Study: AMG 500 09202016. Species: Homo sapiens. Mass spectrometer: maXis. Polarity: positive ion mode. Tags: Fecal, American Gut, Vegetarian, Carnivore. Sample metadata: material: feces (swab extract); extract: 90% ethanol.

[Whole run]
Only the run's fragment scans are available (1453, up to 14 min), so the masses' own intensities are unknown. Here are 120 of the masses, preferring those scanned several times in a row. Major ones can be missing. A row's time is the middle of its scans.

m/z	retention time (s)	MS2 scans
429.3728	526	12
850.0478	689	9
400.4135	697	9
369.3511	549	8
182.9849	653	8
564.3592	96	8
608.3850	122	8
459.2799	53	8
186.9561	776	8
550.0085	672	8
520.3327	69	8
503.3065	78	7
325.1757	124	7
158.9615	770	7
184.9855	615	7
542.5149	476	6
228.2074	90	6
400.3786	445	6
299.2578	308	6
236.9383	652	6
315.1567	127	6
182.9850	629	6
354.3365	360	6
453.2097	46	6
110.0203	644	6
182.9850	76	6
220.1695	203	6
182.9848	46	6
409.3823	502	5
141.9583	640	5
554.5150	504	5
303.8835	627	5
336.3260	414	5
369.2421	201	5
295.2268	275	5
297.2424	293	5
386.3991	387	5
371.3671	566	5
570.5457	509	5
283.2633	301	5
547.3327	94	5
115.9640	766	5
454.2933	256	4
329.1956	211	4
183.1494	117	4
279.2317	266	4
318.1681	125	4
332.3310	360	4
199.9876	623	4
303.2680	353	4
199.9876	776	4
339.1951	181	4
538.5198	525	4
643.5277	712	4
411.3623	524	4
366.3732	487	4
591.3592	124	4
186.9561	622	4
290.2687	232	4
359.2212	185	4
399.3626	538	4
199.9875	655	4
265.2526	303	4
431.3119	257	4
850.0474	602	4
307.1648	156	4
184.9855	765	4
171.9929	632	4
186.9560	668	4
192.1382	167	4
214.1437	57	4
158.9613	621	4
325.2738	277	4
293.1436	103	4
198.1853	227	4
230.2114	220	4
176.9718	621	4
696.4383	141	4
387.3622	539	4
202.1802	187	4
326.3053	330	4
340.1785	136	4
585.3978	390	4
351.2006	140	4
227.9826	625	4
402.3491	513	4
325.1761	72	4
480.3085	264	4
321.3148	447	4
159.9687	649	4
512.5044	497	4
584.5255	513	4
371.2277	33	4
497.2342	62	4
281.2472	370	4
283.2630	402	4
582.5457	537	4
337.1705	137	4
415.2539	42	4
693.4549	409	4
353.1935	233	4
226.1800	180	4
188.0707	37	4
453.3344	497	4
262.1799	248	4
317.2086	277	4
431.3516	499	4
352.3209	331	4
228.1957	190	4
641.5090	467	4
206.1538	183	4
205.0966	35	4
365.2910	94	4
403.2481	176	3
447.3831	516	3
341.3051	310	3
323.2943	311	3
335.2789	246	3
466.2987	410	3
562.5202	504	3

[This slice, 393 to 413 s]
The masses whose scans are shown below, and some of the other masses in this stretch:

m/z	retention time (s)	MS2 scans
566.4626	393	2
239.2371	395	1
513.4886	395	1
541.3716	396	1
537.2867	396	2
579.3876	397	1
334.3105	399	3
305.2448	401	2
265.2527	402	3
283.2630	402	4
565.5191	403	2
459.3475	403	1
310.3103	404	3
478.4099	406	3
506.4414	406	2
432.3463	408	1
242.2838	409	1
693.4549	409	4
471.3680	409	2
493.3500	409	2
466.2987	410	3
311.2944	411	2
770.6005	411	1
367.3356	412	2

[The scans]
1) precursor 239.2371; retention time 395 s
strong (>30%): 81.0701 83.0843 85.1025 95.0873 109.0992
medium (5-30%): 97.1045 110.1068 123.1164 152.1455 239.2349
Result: Composition C16H31O+; not identified further. This scan alone may not settle the call.

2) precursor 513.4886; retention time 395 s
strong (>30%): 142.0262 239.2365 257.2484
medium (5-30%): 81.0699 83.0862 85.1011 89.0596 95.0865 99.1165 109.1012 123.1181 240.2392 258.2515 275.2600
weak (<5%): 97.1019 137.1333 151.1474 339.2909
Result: Best ion formula, uncertain: C32H65O4+.
Annotated peaks:
- m/z 81.0699 C6H9+
- m/z 83.0862 C6H11+
- m/z 85.1011 C6H13+
- m/z 95.0865 C7H11+
- m/z 99.1165 C7H15+
- m/z 109.1012 C8H13+
- m/z 137.1333 C10H17+
- m/z 151.1474 C11H19+
- m/z 239.2365 C16H31O+
- m/z 257.2484 C16H33O2+

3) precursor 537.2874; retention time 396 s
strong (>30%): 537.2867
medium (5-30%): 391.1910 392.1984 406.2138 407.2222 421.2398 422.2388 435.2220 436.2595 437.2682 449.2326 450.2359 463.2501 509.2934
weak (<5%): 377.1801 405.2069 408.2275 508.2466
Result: Best ion formula, uncertain: C33H37N4O3+. This scan alone may not settle the call.
Annotated peaks:
- m/z 391.1910 C26H23N4+
- m/z 392.1984 C23H26N3O3+
- m/z 405.2069 C27H25N4+
- m/z 406.2138 C24H28N3O3+
- m/z 407.2222 C27H27N4+
- m/z 437.2682 C29H33N4+
- m/z 449.2326 C29H29N4O+ loss of C4H8O2
- m/z 463.2501 C30H31N4O+ loss of C3H6O2
- m/z 508.2466 C31H32N4O3+•
- m/z 537.2867 C33H37N4O3+ precursor

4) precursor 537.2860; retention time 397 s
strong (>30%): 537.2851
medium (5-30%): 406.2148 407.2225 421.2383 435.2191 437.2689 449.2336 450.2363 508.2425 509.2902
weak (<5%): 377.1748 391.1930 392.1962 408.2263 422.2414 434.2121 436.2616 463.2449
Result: Best ion formula, uncertain: C33H37N4O3+. This scan alone may not settle the call.
Annotated peaks:
- m/z 377.1748 C25H21N4+
- m/z 392.1962 C23H26N3O3+
- m/z 407.2225 C27H27N4+
- m/z 421.2383 C28H29N4+
- m/z 434.2121 C30H28NO2+
- m/z 437.2689 C29H33N4+
- m/z 449.2336 C29H29N4O+ loss of C4H8O2
- m/z 509.2902 C32H37N4O2+ loss of CO
- m/z 537.2851 C33H37N4O3+ precursor

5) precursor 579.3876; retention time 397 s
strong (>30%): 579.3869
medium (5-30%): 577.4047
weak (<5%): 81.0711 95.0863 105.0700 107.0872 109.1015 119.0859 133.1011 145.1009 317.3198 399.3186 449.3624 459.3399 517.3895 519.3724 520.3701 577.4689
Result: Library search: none. No confident formula. By mass alone: 145.1009 C11H13+, 133.1011 C10H13+, 119.0859 C9H11+, 109.1015 C8H13+, 105.0700 C8H9+.

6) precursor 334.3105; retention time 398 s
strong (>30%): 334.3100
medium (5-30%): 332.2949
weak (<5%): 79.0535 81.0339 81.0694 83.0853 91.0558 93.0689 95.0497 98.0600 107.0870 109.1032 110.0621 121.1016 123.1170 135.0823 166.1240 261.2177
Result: Composition C22H40NO+; not identified further.

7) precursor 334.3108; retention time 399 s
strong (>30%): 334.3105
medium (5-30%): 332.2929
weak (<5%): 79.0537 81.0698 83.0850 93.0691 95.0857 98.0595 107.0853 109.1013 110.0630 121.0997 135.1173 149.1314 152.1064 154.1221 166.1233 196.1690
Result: Composition C22H40NO+; not identified further.
Annotated peaks:
- m/z 79.0537 C6H7+
- m/z 81.0698 C6H9+
- m/z 83.0850 C6H11+
- m/z 93.0691 C7H9+
- m/z 95.0857 C7H11+
- m/z 98.0595 C5H8NO+
- m/z 107.0853 C8H11+
- m/z 109.1013 C8H13+
- m/z 135.1173 C10H15+
- m/z 152.1064 C9H14NO+
- m/z 154.1221 C9H16NO+
- m/z 166.1233 C10H16NO+
- m/z 196.1690 C12H22NO+
- m/z 334.3105 C22H40NO+ precursor

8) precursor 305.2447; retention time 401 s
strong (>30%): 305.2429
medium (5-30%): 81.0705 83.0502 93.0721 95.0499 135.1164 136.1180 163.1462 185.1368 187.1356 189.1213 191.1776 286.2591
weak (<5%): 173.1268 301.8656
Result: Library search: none. No confident formula. By mass alone: 81.0705 C6H9+.

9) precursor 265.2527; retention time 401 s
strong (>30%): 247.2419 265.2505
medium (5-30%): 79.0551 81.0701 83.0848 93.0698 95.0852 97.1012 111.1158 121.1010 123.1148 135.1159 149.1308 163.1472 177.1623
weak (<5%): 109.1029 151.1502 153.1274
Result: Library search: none. No confident formula. Precursor loses H2O to 247.2419. By mass alone: 153.1274 C10H17O+, 121.1010 C9H13+, 97.1012 C7H13+, 95.0852 C7H11+, 93.0698 C7H9+, 81.0701 C6H9+.

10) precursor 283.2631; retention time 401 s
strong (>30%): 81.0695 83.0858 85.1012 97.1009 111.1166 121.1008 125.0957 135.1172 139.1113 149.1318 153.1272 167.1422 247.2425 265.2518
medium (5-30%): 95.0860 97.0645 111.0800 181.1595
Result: Composition C18H35O2+; not identified further. May be an in-source fragment.
Annotated peaks:
- m/z 81.0695 C6H9+
- m/z 83.0858 C6H11+
- m/z 85.1012 C6H13+
- m/z 95.0860 C7H11+
- m/z 97.0645 C6H9O+
- m/z 97.1009 C7H13+
- m/z 111.0800 C7H11O+
- m/z 111.1166 C8H15+
- m/z 121.1008 C9H13+
- m/z 125.0957 C8H13O+
- m/z 135.1172 C10H15+
- m/z 139.1113 C9H15O+
- m/z 149.1318 C11H17+
- m/z 153.1272 C10H17O+
- m/z 167.1422 C11H19O+
- m/z 181.1595 C12H21O+
- m/z 247.2425 C18H31+ loss of 2 H2O
- m/z 265.2518 C18H33O+ loss of H2O

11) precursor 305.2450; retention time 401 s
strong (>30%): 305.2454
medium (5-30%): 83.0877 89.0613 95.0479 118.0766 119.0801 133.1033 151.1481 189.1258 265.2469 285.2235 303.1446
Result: Composition C18H34NaO2+; not identified further. Another ion of the same compound would help confirm this.

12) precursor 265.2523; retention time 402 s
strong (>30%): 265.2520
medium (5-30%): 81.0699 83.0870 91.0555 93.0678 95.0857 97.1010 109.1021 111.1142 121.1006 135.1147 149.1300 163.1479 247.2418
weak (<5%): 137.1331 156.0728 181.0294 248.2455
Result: Composition C18H33O+; not identified further. This scan alone may not settle the call.
Annotated peaks:
- m/z 81.0699 C6H9+
- m/z 95.0857 C7H11+
- m/z 97.1010 C7H13+
- m/z 109.1021 C8H13+
- m/z 121.1006 C9H13+
- m/z 137.1331 C10H17+
- m/z 163.1479 C12H19+
- m/z 247.2418 C18H31+ loss of H2O
- m/z 265.2520 C18H33O+ precursor

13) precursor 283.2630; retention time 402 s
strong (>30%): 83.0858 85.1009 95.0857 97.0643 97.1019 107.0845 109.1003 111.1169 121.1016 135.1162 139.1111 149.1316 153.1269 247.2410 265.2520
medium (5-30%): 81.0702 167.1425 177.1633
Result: Composition C18H35O2+; not identified further. May be an in-source fragment.
Annotated peaks:
- m/z 81.0702 C6H9+
- m/z 83.0858 C6H11+
- m/z 85.1009 C6H13+
- m/z 95.0857 C7H11+
- m/z 97.0643 C6H9O+
- m/z 97.1019 C7H13+
- m/z 109.1003 C8H13+
- m/z 111.1169 C8H15+
- m/z 121.1016 C9H13+
- m/z 135.1162 C10H15+
- m/z 139.1111 C9H15O+
- m/z 149.1316 C11H17+
- m/z 153.1269 C10H17O+
- m/z 167.1425 C11H19O+
- m/z 247.2410 C18H31+ loss of 2 H2O
- m/z 265.2520 C18H33O+ loss of H2O

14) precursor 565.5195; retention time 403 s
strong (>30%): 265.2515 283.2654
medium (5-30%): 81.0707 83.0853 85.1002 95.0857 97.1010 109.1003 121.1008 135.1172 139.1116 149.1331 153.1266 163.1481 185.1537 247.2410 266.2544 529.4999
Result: Composition C36H69O4+; not identified further.
Annotated peaks:
- m/z 81.0707 C6H9+
- m/z 83.0853 C6H11+
- m/z 85.1002 C6H13+
- m/z 95.0857 C7H11+
- m/z 97.1010 C7H13+
- m/z 109.1003 C8H13+
- m/z 121.1008 C9H13+
- m/z 135.1172 C10H15+
- m/z 139.1116 C9H15O+
- m/z 149.1331 C11H17+
- m/z 153.1266 C10H17O+
- m/z 163.1481 C12H19+
- m/z 185.1537 C11H21O2+
- m/z 247.2410 C18H31+
- m/z 265.2515 C18H33O+
- m/z 529.4999 C36H65O2+ loss of 2 H2O

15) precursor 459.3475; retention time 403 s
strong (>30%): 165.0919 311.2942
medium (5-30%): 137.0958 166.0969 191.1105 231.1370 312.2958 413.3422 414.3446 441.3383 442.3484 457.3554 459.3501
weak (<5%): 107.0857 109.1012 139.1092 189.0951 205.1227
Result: Composition C29H47O4+; not identified further. This scan alone may not settle the call.
Annotated peaks:
- m/z 107.0857 C8H11+
- m/z 137.0958 C9H13O+
- m/z 165.0919 C10H13O2+
- m/z 231.1370 C15H19O2+
- m/z 311.2942 C20H39O2+
- m/z 413.3422 C28H45O2+ loss of CH2O2
- m/z 441.3383 C29H45O3+ loss of H2O
- m/z 459.3501 C29H47O4+ precursor

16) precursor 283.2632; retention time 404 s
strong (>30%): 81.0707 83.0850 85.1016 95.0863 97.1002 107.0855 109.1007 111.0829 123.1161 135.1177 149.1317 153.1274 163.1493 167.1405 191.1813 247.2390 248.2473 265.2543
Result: Composition C18H35O2+; not identified further. May be an in-source fragment.

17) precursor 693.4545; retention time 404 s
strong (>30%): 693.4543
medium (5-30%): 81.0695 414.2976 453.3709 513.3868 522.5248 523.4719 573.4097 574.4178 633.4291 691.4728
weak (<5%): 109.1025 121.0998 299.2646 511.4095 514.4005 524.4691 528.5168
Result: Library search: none. No confident formula. By mass alone: 81.0695 C6H9+.

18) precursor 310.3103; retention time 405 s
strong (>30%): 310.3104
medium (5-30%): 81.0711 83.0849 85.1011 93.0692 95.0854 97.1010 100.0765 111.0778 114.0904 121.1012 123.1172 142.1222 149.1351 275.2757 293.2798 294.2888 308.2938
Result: Composition C20H40NO+; not identified further.

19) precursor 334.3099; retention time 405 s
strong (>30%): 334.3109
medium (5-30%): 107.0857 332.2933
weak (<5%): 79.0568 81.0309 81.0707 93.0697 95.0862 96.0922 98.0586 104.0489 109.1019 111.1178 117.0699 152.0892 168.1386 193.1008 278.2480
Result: Composition C22H40NO+; not identified further.

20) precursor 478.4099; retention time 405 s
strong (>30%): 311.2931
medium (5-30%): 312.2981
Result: Composition C26H56NO6+; not identified further. Much of the strong signal is not assigned to this ion.

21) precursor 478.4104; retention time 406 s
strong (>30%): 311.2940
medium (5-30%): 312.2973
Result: Composition C26H56NO6+; not identified further. Much of the strong signal is not assigned to this ion.

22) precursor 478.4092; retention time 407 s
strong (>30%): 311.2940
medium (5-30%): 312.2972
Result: Composition C26H56NO6+; not identified further. Much of the strong signal is not assigned to this ion.

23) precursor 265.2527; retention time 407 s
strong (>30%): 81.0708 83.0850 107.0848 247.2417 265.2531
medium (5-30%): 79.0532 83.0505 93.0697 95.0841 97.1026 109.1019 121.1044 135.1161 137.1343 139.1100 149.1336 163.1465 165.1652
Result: Composition C18H33O+; not identified further.
Annotated peaks:
- m/z 81.0708 C6H9+
- m/z 83.0850 C6H11+
- m/z 93.0697 C7H9+
- m/z 107.0848 C8H11+
- m/z 109.1019 C8H13+
- m/z 135.1161 C10H15+
- m/z 247.2417 C18H31+ loss of H2O
- m/z 265.2531 C18H33O+ precursor

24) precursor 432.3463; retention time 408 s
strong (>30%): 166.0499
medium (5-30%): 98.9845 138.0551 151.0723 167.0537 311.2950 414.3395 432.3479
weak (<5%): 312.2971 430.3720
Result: Ion C27H46NO3+, likely [M+H]+ of C27H45NO3; structure open. This scan alone may not settle the call.
Annotated peaks:
- m/z 138.0551 C7H8NO2+
- m/z 166.0499 C8H8NO3+
- m/z 311.2950 C20H39O2+
- m/z 432.3479 C27H46NO3+ precursor

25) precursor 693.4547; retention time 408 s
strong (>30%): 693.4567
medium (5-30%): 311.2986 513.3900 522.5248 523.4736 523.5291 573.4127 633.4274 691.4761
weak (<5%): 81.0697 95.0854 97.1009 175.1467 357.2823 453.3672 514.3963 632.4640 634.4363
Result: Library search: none. No confident formula. Precursor loses C6H12O6 to 513.3900. By mass alone: 97.1009 C7H13+, 95.0854 C7H11+, 81.0697 C6H9+.

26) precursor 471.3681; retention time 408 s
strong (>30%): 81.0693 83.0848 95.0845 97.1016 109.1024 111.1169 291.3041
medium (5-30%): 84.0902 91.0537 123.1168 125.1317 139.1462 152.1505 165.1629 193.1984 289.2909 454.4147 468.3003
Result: Composition C27H51O6+; not identified further.
Annotated peaks:
- m/z 81.0693 C6H9+
- m/z 83.0848 C6H11+
- m/z 91.0537 C7H7+
- m/z 95.0845 C7H11+
- m/z 97.1016 C7H13+
- m/z 111.1169 C8H15+
- m/z 123.1168 C9H15+
- m/z 125.1317 C9H17+
- m/z 165.1629 C12H21+
- m/z 291.3041 C21H39+

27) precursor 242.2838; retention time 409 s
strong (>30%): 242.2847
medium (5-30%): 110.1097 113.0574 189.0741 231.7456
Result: Composition C16H36N+; not identified further.

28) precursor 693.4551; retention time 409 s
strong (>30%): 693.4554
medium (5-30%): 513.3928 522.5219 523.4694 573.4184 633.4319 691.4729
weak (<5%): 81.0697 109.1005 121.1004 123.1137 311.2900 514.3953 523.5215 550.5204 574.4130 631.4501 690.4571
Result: Best ion formula, uncertain: C37H66NaO10+. Another ion of the same compound would help confirm this.

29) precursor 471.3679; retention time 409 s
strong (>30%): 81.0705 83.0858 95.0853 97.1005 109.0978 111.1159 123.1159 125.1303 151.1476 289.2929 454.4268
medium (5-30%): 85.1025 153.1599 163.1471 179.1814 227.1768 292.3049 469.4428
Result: Composition C27H51O6+; not identified further.

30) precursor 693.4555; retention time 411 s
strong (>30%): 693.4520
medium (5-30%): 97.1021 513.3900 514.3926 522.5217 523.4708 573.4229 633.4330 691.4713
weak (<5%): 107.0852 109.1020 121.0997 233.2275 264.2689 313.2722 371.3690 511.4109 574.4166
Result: Composition C37H66NaO10+; not identified further. Another ion of the same compound would help confirm this.

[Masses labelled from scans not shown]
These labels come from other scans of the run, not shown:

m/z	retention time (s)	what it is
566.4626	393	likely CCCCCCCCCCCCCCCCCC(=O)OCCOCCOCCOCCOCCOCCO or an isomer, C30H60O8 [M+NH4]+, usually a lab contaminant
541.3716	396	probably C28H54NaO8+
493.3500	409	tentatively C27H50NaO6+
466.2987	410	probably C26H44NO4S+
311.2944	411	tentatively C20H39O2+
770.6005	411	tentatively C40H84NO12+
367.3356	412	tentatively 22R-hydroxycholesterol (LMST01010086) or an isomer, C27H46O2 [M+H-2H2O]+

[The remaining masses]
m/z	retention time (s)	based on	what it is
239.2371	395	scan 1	probably C16H31O+
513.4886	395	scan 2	tentatively C32H65O4+
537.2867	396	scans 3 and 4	tentatively C33H37N4O3+
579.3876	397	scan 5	unlabelled
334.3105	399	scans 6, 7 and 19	probably C22H40NO+
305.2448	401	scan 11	probably C18H34NaO2+
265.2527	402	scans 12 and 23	probably C18H33O+
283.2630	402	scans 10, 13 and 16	C18H35O2+
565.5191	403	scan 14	C36H69O4+
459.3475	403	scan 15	probably C29H47O4+
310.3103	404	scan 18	probably C20H40NO+
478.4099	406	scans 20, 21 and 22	probably C26H56NO6+ (the spectrum may be mixed)
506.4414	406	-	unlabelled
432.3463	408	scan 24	probably C27H45NO3 [M+H]+
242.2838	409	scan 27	probably C16H36N+
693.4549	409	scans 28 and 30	tentatively C37H66NaO10+
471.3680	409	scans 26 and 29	C27H51O6+